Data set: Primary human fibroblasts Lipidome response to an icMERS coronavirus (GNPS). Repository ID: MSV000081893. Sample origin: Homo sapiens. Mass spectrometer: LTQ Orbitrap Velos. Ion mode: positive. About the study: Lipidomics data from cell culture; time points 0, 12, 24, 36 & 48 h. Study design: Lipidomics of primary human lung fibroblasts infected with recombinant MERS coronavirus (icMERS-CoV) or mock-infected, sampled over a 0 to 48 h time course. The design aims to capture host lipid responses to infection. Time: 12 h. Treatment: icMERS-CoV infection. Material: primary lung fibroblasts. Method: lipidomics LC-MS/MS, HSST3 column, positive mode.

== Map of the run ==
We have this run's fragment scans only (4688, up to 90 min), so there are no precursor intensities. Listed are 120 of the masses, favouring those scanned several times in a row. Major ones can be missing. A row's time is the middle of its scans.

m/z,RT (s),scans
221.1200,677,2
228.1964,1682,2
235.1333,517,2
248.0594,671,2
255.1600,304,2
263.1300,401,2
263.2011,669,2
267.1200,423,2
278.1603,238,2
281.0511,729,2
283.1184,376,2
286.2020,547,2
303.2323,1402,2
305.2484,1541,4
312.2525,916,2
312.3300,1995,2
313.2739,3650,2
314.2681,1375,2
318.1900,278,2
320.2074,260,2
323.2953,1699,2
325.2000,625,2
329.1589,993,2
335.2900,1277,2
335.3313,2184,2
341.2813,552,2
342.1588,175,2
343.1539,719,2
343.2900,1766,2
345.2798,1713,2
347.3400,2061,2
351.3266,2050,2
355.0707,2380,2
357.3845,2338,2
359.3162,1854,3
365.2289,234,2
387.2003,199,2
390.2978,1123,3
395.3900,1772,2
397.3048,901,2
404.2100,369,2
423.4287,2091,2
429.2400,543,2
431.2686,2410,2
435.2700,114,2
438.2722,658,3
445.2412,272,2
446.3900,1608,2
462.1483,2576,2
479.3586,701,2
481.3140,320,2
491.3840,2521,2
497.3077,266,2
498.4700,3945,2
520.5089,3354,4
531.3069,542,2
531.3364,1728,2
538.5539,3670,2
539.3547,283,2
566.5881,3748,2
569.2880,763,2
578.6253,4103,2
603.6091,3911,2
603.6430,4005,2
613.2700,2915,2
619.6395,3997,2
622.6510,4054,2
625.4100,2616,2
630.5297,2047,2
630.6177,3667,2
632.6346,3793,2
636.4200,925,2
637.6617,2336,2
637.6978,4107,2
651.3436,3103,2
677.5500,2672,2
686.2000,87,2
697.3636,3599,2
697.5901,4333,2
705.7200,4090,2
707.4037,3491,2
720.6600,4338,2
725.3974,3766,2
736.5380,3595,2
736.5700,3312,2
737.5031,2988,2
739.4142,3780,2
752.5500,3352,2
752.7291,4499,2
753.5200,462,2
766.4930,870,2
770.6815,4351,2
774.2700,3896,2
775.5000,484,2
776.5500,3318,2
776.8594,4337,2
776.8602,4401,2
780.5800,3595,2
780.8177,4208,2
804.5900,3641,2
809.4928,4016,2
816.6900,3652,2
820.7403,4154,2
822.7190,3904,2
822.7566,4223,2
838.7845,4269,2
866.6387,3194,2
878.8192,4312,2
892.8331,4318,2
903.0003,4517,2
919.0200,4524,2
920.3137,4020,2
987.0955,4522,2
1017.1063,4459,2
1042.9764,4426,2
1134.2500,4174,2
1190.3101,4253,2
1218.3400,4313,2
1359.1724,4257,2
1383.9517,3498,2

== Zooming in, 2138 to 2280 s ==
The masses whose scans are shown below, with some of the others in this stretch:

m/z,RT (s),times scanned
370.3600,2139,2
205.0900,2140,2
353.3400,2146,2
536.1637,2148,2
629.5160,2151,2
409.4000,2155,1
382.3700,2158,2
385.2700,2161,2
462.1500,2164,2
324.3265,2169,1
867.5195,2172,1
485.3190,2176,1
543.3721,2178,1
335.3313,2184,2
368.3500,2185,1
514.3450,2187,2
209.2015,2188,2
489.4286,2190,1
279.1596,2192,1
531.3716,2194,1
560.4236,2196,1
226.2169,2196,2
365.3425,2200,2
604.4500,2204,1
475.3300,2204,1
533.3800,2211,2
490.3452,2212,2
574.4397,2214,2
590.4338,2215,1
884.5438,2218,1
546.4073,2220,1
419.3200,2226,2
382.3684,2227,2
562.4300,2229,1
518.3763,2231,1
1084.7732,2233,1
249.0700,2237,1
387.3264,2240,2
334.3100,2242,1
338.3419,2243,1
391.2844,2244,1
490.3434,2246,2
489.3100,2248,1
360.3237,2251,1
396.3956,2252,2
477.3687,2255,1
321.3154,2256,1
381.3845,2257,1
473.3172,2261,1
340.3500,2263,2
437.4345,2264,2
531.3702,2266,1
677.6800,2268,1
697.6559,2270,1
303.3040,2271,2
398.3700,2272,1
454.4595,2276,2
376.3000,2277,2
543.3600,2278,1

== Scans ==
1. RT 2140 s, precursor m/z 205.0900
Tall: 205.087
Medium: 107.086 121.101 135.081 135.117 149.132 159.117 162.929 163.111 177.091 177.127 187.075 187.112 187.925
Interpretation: Formula: undetermined. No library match.

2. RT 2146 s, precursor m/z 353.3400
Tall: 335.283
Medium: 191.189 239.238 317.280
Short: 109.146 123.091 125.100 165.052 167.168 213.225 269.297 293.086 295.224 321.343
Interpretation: Ion formula C23H45O2+; adduct and structure open. This scan alone may not settle the call.

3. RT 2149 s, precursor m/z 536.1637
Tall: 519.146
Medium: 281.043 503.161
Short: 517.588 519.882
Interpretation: Reads as siloxane background ion. This scan alone may not settle the call.

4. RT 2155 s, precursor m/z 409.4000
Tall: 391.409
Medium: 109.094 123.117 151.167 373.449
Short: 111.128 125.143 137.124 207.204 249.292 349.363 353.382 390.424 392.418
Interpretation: Tentative composition C27H53O2+. This scan alone may not settle the call. Much of the strong signal is not assigned to this ion.

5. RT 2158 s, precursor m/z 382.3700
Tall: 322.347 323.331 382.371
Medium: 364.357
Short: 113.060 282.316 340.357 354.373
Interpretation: Ion C24H48NO2+, likely [M+H]+ of C24H47NO2; structure open.
Assigned peaks: 382.371 precursor; 364.357 C24H46NO+ (loss of H2O); 354.373 C23H48NO+ (loss of CO); 340.357 C22H46NO+ (loss of C2H2O); 323.331 C22H43O+ (loss of C2H5NO); 322.347 C22H44N+ (loss of C2H4O2); 282.316 C19H40N+

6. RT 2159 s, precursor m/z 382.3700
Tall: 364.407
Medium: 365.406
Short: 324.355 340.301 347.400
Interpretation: Ion formula C24H48NO2+; adduct and structure open. This scan alone may not settle the call. Much of the strong signal is not assigned to this ion.

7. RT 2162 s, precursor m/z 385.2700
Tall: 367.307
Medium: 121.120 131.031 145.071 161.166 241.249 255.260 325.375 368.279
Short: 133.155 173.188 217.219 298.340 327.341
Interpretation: Ion formula C25H37O3+; adduct and structure open. This scan alone may not settle the call. Much of the strong signal is not assigned to this ion.

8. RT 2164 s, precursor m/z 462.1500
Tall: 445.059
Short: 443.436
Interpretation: Tentative composition C22H30ClNNaO4S+. This scan alone may not settle the call. Much of the strong signal is not assigned to this ion.

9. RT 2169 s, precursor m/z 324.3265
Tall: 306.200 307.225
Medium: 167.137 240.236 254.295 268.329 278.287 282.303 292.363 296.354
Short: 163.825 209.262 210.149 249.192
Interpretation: Tentative composition C21H42NO+. This scan alone may not settle the call.

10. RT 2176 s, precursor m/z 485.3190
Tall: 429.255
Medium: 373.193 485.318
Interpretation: Tentative composition C30H46O3P+.
Assigned peaks: 485.318 precursor; 429.255 C26H38O3P+ (loss of C4H8); 373.193 C22H30O3P+

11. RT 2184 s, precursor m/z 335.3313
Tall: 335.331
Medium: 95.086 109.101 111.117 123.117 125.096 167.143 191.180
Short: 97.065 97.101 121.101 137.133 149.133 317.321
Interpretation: Ion formula C23H43O+; adduct and structure open.
Assigned peaks: 335.331 precursor; 317.321 C23H41+ (loss of H2O); 191.180 C14H23+; 167.143 C11H19O+; 149.133 C11H17+; 137.133 C10H17+; 125.096 C8H13O+; 123.117 C9H15+; 121.101 C9H13+; 111.117 C8H15+; 109.101 C8H13+; 97.101 C7H13+; 97.065 C6H9O+; 95.086 C7H11+

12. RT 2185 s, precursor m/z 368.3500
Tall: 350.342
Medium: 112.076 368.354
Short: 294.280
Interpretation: Ion C23H46NO2+, likely [M+H]+ of C23H45NO2; structure open.
Assigned peaks: 368.354 precursor; 350.342 C23H44NO+ (loss of H2O); 294.280 C19H36NO+ (loss of C4H10O); 112.076 C6H10NO+
Chance of each structure for C23H45NO2 [M+H]+: CCCCCCCCCCCCCCCCCCNC(=O)CCC(C)=O (in silico) (10%); N-(3-hydroxypropyl)-3,7,11,15-tetramethylhexadec-2-enamide, CC(=CC(=O)NCCCO)CCCC(C)CCCC(C)CCCC(C)C (4%); something else (86%)

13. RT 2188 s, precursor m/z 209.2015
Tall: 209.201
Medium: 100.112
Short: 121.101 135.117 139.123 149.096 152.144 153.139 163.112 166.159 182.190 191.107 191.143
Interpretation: Ion C13H25N2+, likely [M+H]+ of C13H24N2; structure open.
Assigned peaks: 209.201 precursor; 182.190 C12H24N+ (loss of HCN); 166.159 C11H20N+ (loss of C2H5N); 153.139 C9H17N2+ (loss of C4H8); 152.144 C10H18N+ (loss of C3H7N); 139.123 C8H15N2+ (loss of C5H10); 135.117 C10H15+ (loss of C3H10N2); 121.101 C9H13+ (loss of C4H12N2); 100.112 C6H14N+

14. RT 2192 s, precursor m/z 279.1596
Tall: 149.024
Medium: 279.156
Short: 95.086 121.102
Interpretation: Tentatively Dibutyl phthalate, CCCCOC(=O)c1ccccc1C(=O)OCCCC or a related isomer (C16H22O4, [M+H]+). Likely class: Benzene and substituted derivatives.
Assigned peaks: 279.156 precursor; 149.024 C8H5O3+; 95.086 C7H11+

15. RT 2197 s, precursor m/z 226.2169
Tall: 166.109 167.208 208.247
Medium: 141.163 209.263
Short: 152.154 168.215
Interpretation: Tentative composition C14H28NO+. This scan alone may not settle the call. Much of the strong signal is not assigned to this ion.

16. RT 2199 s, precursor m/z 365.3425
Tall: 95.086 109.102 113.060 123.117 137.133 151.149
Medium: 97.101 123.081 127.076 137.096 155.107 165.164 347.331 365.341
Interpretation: Ion C24H45O2+, likely [M+H]+ of C24H44O2; structure open.
Assigned peaks: 365.341 precursor; 347.331 C24H43O+ (loss of H2O); 165.164 C12H21+; 155.107 C9H15O2+; 151.149 C11H19+; 137.133 C10H17+; 137.096 C9H13O+; 127.076 C7H11O2+; 123.117 C9H15+; 123.081 C8H11O+; 113.060 C6H9O2+; 109.102 C8H13+; 97.101 C7H13+; 95.086 C7H11+

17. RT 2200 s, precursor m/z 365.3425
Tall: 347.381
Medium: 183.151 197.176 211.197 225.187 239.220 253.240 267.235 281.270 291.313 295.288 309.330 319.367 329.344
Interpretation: Ion formula C24H45O2+; adduct and structure open. This scan alone may not settle the call. Much of the strong signal is not assigned to this ion.

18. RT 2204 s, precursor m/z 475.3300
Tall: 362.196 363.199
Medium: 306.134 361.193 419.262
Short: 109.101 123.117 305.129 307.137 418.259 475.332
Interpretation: Ranked ion formulas (unconfirmed): C25H47O8+ 0.10. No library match.

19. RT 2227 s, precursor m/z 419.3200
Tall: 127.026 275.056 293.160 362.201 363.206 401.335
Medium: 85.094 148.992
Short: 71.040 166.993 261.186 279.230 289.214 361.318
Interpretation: Tentative composition C26H43O4+. This scan alone may not settle the call. Much of the strong signal is not assigned to this ion.

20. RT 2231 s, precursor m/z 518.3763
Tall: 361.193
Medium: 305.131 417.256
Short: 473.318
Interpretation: Ranked ion formulas (unconfirmed): C31H53NO3P+ 0.10. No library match.

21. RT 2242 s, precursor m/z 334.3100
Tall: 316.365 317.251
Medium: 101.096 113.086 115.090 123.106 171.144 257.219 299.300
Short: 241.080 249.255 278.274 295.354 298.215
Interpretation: Tentative composition C22H40NO+. This scan alone may not settle the call. Much of the strong signal is not assigned to this ion.

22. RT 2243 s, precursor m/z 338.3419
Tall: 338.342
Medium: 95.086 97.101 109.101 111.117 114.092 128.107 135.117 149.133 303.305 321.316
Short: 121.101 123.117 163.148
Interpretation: Tentatively the lipid FA 22:1 amide (C22H43NO, [M+H]+).
Assigned peaks: 338.342 precursor; 321.316 C22H41O+ (loss of NH3); 303.305 C22H39+ (loss of H2O + NH3); 163.148 C12H19+; 149.133 C11H17+; 135.117 C10H15+; 128.107 C7H14NO+; 123.117 C9H15+; 121.101 C9H13+; 114.092 C6H12NO+; 111.117 C8H15+; 109.101 C8H13+; 97.101 C7H13+; 95.086 C7H11+

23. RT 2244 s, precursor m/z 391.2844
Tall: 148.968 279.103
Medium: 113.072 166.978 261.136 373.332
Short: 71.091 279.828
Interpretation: Tentative composition C24H39O4+. This scan alone may not settle the call. Much of the strong signal is not assigned to this ion.

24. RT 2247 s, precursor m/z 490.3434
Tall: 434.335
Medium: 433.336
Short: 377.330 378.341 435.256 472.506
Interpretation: Tentative composition C29H49NO3P+. This ion alone may not settle the call.

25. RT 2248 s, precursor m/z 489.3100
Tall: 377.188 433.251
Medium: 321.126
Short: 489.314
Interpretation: Ion C29H46O4P+, likely [M+H]+ of C29H45O4P; structure open.
Assigned peaks: 489.314 precursor; 433.251 C25H38O4P+ (loss of C4H8); 377.188 C21H30O4P+; 321.126 C17H22O4P+
Chance of each structure for C29H45O4P [M+H]+: bis(2,4-ditert-butylphenyl) methyl phosphate, COP(=O)(Oc1ccc(C(C)(C)C)cc1C(C)(C)C)Oc1ccc(C(C)(C)C)cc1C(C)(C)C (24%); something else (76%)

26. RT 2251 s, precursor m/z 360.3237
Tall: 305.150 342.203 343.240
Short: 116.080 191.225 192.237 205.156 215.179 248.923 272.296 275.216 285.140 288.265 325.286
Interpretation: Tentative composition C22H43NNaO+. This ion alone may not settle the call.

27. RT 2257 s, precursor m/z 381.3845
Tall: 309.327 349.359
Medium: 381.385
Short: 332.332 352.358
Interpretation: Mass differences fit CH4O to 349.359. Ranked ion formulas (unconfirmed): C24H49N2O+ 0.74. The first would be C24H48N2O as [M+H]+. Assuming C24H49N2O+: fragment formulas: 352.358 C23H46NO+, 349.359 C23H45N2+, 332.332 C23H42N+, 309.327 C20H41N2+. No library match.

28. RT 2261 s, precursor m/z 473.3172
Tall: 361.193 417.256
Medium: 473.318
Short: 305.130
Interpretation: Ion C29H46O3P+, likely [M+H]+ of C29H45O3P; structure open.
Assigned peaks: 473.318 precursor; 417.256 C25H38O3P+ (loss of C4H8); 361.193 C21H30O3P+; 305.130 C17H22O3P+

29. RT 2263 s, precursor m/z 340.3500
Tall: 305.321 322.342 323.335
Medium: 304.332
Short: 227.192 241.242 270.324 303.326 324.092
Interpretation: Mass differences fit H2O to 322.342, 2 H2O to 304.332. Formula: undetermined. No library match.

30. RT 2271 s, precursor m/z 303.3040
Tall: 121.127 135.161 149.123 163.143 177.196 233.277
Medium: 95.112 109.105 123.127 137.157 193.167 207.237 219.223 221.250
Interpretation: Tentative composition C22H39+. This scan alone may not settle the call. Much of the strong signal is not assigned to this ion.

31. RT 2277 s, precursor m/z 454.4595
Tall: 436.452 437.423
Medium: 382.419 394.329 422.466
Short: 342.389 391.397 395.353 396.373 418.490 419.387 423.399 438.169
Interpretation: Tentative composition C29H60NO2+. This scan alone may not settle the call.

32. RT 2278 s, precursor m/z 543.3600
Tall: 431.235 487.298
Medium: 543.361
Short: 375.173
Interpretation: Ion C33H52O4P+, likely [M+H]+ of C33H51O4P; structure open.
Assigned peaks: 543.361 precursor; 487.298 C29H44O4P+ (loss of C4H8); 431.235 C25H36O4P+; 375.173 C21H28O4P+

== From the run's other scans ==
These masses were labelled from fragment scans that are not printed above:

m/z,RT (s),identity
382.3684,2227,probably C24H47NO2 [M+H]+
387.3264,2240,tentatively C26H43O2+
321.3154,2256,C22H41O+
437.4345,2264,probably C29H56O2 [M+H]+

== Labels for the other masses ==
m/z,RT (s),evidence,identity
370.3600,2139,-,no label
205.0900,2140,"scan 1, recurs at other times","no label (perhaps background, or a peak's tail)"
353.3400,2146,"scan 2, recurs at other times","probably C23H45O2+ (perhaps background, or a peak's tail)"
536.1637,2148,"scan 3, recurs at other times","probably a siloxane background ion (perhaps background, or a peak's tail)"
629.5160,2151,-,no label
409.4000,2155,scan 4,tentatively C27H53O2+ (the spectrum may be mixed)
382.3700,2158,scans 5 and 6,probably C24H47NO2 [M+H]+
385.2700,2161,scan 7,probably C25H37O3+ (the spectrum may be mixed)
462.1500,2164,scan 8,tentatively C22H30ClNNaO4S+ (the spectrum may be mixed)
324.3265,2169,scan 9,tentatively C21H42NO+
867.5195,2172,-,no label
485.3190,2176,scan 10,tentatively C30H46O3P+
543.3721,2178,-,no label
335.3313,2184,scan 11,C23H43O+
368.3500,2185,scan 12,probably C23H45NO2 [M+H]+
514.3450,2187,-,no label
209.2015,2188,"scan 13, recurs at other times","probably C13H24N2 [M+H]+ (perhaps background, or a peak's tail)"
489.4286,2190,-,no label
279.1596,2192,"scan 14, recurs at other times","tentatively Dibutyl phthalate or an isomer, C16H22O4 [M+H]+, usually a lab contaminant (perhaps background, or a peak's tail)"
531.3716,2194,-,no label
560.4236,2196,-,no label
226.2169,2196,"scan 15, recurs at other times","tentatively C14H28NO+ (the spectrum may be mixed) (perhaps background, or a peak's tail)"
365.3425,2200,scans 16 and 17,probably C24H44O2 [M+H]+
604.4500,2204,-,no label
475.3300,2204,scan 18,no label
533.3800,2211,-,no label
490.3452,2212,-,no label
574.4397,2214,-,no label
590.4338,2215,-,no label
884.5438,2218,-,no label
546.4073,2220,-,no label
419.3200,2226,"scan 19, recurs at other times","tentatively C26H43O4+ (the spectrum may be mixed) (perhaps background, or a peak's tail)"
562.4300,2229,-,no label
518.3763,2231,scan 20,no label
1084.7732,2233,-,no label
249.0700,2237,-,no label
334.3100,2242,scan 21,tentatively C22H40NO+ (the spectrum may be mixed)
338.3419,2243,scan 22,"tentatively FA 22:1 amide, C22H43NO [M+H]+, usually a lab contaminant"
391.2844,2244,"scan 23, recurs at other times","tentatively C24H39O4+ (the spectrum may be mixed) (perhaps background, or a peak's tail)"
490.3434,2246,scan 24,tentatively C29H49NO3P+
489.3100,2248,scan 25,probably C29H45O4P [M+H]+
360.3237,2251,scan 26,tentatively C22H43NNaO+
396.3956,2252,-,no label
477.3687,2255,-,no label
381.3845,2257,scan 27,no label
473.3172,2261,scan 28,probably C29H45O3P [M+H]+
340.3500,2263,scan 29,no label
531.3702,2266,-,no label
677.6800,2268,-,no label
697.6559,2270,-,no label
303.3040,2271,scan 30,tentatively C22H39+ (the spectrum may be mixed)
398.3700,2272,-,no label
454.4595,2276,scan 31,tentatively C29H60NO2+
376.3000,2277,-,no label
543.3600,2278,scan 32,probably C33H51O4P [M+H]+